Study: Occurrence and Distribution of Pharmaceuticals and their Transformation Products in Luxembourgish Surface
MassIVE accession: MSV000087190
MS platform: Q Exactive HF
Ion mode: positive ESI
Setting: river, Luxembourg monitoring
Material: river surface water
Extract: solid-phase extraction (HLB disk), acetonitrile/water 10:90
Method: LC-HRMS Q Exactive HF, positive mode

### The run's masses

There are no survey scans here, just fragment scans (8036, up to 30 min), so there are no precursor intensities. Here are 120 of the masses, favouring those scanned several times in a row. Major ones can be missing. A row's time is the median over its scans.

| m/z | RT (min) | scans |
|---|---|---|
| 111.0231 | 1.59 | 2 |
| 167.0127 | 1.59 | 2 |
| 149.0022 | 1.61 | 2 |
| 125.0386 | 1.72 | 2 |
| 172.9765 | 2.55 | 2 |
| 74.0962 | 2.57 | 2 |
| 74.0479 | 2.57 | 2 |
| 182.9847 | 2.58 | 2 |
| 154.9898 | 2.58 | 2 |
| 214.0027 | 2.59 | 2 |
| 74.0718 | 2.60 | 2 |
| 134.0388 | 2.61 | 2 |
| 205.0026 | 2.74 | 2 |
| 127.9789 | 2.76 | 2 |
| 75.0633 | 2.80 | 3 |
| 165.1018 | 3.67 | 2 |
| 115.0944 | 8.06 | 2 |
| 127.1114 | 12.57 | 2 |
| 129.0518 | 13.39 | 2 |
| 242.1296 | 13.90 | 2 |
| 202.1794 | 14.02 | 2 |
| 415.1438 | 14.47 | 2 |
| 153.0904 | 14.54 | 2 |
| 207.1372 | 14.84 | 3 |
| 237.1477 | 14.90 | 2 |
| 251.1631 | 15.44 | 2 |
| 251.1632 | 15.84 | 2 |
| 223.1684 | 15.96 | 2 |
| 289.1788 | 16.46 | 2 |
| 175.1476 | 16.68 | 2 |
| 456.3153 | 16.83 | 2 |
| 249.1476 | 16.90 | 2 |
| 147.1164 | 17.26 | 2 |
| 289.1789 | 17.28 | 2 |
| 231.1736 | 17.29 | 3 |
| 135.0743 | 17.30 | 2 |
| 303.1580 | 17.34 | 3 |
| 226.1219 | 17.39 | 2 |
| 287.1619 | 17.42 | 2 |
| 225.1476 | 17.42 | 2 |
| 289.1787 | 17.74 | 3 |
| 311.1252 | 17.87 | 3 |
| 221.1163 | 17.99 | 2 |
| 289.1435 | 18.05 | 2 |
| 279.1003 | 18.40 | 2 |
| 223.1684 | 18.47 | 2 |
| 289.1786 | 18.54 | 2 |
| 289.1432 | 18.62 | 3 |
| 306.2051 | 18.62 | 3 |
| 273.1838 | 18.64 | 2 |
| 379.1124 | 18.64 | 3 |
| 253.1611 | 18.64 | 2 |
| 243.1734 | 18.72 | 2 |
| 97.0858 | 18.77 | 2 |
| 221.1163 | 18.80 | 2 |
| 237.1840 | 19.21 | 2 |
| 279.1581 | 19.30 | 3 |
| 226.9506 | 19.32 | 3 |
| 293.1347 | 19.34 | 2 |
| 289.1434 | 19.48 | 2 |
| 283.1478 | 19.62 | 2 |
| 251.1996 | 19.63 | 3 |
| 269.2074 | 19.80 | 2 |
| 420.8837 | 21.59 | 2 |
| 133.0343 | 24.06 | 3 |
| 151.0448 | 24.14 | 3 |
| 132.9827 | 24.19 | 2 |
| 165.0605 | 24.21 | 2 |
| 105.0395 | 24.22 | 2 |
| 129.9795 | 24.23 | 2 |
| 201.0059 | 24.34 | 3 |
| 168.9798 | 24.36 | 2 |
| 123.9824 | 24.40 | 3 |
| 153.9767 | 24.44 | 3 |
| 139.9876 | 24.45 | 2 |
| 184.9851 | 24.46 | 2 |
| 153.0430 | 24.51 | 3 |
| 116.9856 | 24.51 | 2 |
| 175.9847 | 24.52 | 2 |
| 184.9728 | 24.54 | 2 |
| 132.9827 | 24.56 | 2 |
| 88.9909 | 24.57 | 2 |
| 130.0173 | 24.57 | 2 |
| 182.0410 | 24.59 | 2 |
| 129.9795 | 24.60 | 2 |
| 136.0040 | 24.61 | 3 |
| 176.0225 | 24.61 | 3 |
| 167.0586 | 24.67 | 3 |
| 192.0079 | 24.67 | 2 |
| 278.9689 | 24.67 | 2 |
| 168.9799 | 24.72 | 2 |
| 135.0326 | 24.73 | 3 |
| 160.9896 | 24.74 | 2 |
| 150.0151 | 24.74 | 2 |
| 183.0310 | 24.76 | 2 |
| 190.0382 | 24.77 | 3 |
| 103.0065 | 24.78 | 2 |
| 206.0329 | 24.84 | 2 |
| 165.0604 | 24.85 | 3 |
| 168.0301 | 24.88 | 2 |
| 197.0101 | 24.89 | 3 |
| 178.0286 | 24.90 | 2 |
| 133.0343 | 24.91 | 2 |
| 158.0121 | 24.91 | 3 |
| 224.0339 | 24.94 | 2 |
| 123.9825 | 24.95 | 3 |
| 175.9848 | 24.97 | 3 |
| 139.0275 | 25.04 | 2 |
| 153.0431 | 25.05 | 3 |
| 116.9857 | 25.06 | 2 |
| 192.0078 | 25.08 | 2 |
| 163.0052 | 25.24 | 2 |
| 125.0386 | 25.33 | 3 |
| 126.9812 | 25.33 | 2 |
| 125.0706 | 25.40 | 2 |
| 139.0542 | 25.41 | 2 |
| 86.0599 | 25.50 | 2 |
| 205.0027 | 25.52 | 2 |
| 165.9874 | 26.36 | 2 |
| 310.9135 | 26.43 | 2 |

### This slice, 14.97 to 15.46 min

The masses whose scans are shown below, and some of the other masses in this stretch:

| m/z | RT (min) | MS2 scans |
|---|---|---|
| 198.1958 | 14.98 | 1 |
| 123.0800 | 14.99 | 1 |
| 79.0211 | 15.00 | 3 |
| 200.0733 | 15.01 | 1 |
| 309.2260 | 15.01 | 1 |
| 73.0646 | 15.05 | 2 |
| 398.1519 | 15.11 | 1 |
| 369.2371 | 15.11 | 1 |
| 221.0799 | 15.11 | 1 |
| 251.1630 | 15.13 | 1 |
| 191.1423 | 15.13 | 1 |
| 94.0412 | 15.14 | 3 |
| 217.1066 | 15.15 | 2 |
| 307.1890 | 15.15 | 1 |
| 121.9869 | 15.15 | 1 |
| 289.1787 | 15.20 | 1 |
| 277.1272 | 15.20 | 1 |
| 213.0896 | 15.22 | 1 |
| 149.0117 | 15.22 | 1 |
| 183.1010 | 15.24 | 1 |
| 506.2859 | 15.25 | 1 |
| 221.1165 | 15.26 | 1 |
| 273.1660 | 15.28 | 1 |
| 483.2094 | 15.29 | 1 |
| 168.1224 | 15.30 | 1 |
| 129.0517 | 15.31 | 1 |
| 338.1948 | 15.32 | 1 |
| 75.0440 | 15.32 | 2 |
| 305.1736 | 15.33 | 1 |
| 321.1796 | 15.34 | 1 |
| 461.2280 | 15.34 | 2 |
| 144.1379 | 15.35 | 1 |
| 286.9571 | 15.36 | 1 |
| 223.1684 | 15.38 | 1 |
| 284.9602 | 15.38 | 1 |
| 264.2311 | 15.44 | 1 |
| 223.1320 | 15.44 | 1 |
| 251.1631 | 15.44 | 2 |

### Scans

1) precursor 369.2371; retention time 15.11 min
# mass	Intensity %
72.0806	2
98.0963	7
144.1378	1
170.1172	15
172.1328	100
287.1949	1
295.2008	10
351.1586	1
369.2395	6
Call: C19H32N2O5, seen as [M+H]+. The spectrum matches Perindopril, C(CCC)(NC(C)C(=O)N1C(C(=O)O)CC2CCCCC21)C(=O)OCC (MSI level 2). Class: Organic acids and derivatives > Carboxylic acids and derivatives.
Peaks:
  72.0806 C4H10N+
  98.0963 C6H12N+
  144.1378 C8H18NO+
  170.1172 C9H16NO2+
  172.1328 C9H18NO2+
  295.2008 C16H27N2O3+
  369.2395 C19H33N2O5+ precursor

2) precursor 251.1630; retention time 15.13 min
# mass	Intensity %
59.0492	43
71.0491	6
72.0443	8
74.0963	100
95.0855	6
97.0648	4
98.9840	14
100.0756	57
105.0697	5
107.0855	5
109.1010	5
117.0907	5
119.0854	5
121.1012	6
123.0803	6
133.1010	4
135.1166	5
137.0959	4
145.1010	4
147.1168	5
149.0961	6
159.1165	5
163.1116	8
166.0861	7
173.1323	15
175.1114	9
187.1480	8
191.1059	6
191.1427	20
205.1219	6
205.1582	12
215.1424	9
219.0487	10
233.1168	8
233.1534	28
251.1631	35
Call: Likely formula C15H22O3 ([M+H]+, ion C15H23O3+).

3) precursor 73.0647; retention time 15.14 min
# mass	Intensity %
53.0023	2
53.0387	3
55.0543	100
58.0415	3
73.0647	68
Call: Likely formula C4H8O ([M+H]+, ion C4H9O+). Estimated probability 0.95. Likely class: Organooxygen compounds.
Candidates for C4H8O [M+H]+, with the chance of each:
  0.47 Butanone, CCC(C)=O
  0.11 2-methylpropanal, CC(C)C=O
  0.42 none of these
Peaks:
  55.0543 C4H7+
  73.0647 C4H9O+ precursor

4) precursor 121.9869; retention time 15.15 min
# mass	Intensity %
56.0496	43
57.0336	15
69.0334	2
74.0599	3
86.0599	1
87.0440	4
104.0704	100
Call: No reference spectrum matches. Formula: undetermined.

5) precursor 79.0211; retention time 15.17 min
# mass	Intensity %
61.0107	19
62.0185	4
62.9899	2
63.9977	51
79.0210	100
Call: C2H6OS, seen as [M+H]+; assigned to Dimethyl sulfoxide, C[S+](C)[O-]. Estimated probability 0.90.
Candidates for C2H6OS [M+H]+, with the chance of each:
  0.90 Dimethyl sulfoxide, C[S+](C)[O-]
  0.10 none of these
Peaks:
  61.0107 C2H5S+
  79.0210 C2H7OS+ precursor

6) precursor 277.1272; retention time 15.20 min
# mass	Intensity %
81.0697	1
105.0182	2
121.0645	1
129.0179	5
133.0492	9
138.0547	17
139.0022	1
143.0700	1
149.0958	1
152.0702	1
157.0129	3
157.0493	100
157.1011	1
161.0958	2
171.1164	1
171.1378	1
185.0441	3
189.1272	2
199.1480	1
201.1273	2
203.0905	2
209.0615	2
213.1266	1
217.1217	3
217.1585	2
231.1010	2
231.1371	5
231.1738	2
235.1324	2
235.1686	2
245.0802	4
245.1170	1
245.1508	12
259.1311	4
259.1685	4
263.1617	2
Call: Likely Triethyl citrate, CCOC(=O)CC(O)(CC(=O)OCC)C(=O)OCC (C12H20O7, [M+H]+). Estimated probability 0.79. Likely class: Carboxylic acids and derivatives.
Candidates for C12H20O7 [M+H]+, with the chance of each:
  0.79 Triethyl citrate, CCOC(=O)CC(O)(CC(=O)OCC)C(=O)OCC
  0.21 none of these
Peaks:
  129.0179 C5H5O4+
  133.0492 C5H9O4+
  157.0493 C7H9O4+

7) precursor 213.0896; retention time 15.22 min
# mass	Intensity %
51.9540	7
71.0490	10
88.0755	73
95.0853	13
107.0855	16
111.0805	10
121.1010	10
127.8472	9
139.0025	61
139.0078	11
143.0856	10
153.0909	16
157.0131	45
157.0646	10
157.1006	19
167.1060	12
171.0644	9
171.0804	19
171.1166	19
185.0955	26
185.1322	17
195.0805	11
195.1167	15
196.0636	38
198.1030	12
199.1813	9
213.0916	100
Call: Ion formula probably C14H13O2+. A better scan would help confirm this.

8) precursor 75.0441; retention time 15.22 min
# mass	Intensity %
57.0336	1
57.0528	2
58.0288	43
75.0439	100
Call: Likely formula C3H6O2 ([M+H]+, ion C3H7O2+).

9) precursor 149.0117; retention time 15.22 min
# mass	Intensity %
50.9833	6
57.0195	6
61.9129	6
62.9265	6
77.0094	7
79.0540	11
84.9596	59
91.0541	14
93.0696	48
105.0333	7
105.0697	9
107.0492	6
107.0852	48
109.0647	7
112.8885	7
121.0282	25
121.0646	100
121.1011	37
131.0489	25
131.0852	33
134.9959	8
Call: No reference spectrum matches. Formula: undetermined.

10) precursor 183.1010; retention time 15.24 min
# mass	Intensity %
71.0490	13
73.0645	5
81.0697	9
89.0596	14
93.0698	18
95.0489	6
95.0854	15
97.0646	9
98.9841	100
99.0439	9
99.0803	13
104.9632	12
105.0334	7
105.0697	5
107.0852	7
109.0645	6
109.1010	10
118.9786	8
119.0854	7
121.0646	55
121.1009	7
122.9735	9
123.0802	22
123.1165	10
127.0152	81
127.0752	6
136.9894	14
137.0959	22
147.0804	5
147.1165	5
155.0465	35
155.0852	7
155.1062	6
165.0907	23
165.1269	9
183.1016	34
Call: Likely formula C10H14O3 ([M+H]+, ion C10H15O3+).

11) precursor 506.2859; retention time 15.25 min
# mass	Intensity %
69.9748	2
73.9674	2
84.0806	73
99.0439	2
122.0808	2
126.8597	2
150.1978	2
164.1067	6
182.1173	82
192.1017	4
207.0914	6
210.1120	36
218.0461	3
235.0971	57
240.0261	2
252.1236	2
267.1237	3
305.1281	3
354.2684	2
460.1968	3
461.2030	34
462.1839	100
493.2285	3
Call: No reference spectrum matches. Formula: undetermined. By mass alone: 164.1067 C10H14NO+, 84.0806 C5H10N+. Possible markers: 84.0806 (lysine or pipecolate immonium).

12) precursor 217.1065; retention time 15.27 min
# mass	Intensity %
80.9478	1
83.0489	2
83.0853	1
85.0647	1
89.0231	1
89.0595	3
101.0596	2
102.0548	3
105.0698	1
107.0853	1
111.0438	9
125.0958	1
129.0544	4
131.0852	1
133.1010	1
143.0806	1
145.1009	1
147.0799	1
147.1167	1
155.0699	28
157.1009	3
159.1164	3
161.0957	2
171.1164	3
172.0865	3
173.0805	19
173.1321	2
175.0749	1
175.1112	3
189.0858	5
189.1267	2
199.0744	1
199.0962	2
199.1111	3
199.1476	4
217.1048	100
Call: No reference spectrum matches. Formula: undetermined. By mass alone: 172.0865 C10H10N3+, 155.0699 C8H11O3+, 129.0544 C6H9O3+, 111.0438 C6H7O2+, 101.0596 C5H9O2+, 89.0595 C4H9O2+, 83.0489 C5H7O+.

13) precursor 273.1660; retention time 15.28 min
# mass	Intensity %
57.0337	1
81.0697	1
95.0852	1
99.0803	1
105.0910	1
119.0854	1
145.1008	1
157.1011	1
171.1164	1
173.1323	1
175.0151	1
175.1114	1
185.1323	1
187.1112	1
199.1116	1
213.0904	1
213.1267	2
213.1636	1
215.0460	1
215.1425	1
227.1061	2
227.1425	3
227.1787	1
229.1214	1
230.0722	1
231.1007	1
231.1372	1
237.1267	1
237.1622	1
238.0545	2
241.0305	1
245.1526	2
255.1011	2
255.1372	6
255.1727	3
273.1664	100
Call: Ion formula probably C12H26NaO5+. May be an in-source fragment.

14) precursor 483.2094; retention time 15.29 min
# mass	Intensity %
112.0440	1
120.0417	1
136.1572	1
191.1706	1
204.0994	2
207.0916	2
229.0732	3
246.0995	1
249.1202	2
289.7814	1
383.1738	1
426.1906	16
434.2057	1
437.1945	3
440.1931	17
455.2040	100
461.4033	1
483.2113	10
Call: Likely formula C25H28N6O3 ([M+Na]+, ion C25H28N6NaO3+).

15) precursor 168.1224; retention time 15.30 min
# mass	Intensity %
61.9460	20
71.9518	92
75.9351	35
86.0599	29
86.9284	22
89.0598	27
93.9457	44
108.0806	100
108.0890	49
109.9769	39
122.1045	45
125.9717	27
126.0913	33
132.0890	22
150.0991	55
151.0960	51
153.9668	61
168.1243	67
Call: Ion formula probably C6H18NO4+. This ion alone may not settle the call.

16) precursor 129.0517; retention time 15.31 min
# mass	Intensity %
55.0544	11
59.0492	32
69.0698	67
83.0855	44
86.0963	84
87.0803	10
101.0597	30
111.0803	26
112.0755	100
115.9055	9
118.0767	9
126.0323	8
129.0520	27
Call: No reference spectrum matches. Formula: undetermined. By mass alone: 59.0492 C3H7O+.

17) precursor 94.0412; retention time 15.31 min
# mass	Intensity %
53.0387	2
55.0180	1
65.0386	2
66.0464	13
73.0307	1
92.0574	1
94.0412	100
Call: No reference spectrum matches. Formula: undetermined. Losses from the precursor: CO to 66.0464. By mass alone: 65.0386 C5H5+, 55.0180 C3H3O+, 53.0387 C4H5+.

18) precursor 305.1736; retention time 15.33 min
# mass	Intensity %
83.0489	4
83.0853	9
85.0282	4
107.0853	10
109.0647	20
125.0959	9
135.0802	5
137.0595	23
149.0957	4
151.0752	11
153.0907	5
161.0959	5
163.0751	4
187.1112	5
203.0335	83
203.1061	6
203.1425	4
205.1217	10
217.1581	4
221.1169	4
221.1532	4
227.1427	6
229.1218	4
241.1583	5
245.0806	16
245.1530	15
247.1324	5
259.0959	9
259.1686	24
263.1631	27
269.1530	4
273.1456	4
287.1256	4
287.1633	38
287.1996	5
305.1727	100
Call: Ion formula probably C18H25O4+. A better scan would help confirm this. Estimated probability 0.88.
Candidates for C18H24O4 [M+H]+, with the chance of each:
  0.09 CC(=O)C=CC=C(C)C(=O)CC12OC1(C)CC(=O)CC2(C)C (in silico)
  0.08 CC(C=CC1(O)C(C)=C(C2CC2)C(=O)CC1(C)C)=CC(=O)O
  0.83 none of these
Peaks:
  83.0489 C5H7O+
  83.0853 C6H11+
  85.0282 C4H5O2+
  107.0853 C8H11+
  109.0647 C7H9O+
  125.0959 C8H13O+
  135.0802 C9H11O+
  137.0595 C8H9O2+
  149.0957 C10H13O+
  151.0752 C9H11O2+
  153.0907 C9H13O2+
  161.0959 C11H13O+
  163.0751 C10H11O2+
  187.1112 C13H15O+
  203.1061 C13H15O2+
  203.1425 C14H19O+
  205.1217 C13H17O2+
  217.1581 C15H21O+
  221.1169 C13H17O3+
  221.1532 C14H21O2+
  227.1427 C16H19O+
  229.1218 C15H17O2+
  241.1583 C17H21O+
  245.1530 C16H21O2+
  247.1324 C15H19O3+
  259.1686 C17H23O2+
  263.1631 C16H23O3+
  269.1530 C18H21O2+
  287.1633 C18H23O3+
  305.1727 C18H25O4+ precursor

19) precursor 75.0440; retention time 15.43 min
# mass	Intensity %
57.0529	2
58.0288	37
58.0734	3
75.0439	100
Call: Likely formula C3H6O2 ([M+H]+, ion C3H7O2+).

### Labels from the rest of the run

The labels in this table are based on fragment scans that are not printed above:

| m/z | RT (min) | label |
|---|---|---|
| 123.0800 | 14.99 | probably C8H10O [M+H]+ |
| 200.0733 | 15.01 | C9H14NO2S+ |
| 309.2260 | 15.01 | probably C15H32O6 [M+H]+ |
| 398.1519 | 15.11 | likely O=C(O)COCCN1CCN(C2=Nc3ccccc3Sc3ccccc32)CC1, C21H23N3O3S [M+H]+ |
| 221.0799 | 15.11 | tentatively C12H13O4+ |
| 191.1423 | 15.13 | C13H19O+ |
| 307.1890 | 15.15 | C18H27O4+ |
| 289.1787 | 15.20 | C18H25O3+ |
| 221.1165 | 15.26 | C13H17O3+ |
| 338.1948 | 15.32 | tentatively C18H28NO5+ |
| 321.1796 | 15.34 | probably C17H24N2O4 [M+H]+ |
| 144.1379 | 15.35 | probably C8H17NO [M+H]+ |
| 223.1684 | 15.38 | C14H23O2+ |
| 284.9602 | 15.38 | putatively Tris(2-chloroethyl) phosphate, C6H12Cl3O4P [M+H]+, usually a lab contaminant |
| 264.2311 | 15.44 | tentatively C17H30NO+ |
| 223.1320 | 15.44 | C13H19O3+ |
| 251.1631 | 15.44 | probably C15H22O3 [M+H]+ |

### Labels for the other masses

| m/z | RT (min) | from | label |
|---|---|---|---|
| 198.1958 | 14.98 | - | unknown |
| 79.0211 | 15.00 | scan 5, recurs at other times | Dimethyl sulfoxide, C2H6OS [M+H]+, usually a lab contaminant (perhaps background, or a peak's tail) |
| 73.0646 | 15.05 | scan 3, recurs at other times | probably C4H8O [M+H]+ (perhaps background, or a peak's tail) |
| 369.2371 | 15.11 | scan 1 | putatively Perindopril, C19H32N2O5 [M+H]+ |
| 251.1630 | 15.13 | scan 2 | probably C15H22O3 [M+H]+ |
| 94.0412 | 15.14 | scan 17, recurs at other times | unknown (perhaps background, or a peak's tail) |
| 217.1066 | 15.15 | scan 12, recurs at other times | unknown (perhaps background, or a peak's tail) |
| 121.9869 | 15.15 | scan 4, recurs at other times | unknown (perhaps background, or a peak's tail) |
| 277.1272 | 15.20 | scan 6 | likely Triethyl citrate, C12H20O7 [M+H]+, usually a lab contaminant |
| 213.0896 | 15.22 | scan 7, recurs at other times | tentatively C14H13O2+ (perhaps background, or a peak's tail) |
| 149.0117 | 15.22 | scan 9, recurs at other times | unknown (perhaps background, or a peak's tail) |
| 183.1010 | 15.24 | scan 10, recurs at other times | probably C10H14O3 [M+H]+ (perhaps background, or a peak's tail) |
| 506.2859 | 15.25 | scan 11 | unknown |
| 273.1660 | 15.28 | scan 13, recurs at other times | tentatively C12H26NaO5+ (perhaps background, or a peak's tail) |
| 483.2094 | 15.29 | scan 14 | probably C25H28N6O3 [M+Na]+ |
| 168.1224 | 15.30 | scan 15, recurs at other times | tentatively C6H18NO4+ (perhaps background, or a peak's tail) |
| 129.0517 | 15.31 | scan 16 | unknown |
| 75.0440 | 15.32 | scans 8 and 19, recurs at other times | probably C3H6O2 [M+H]+ (perhaps background, or a peak's tail) |
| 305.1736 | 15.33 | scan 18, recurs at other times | tentatively C18H25O4+ (perhaps background, or a peak's tail) |
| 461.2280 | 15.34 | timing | probably [M+H]+ of the molecule that gives 483.2094 (C25H28N6O3) |
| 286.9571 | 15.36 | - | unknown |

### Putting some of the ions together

- At 15.29 min, 2 masses probably come from one molecule, C25H28N6O3: 483.2094 [M+Na]+ and 461.2280 [M+H]+.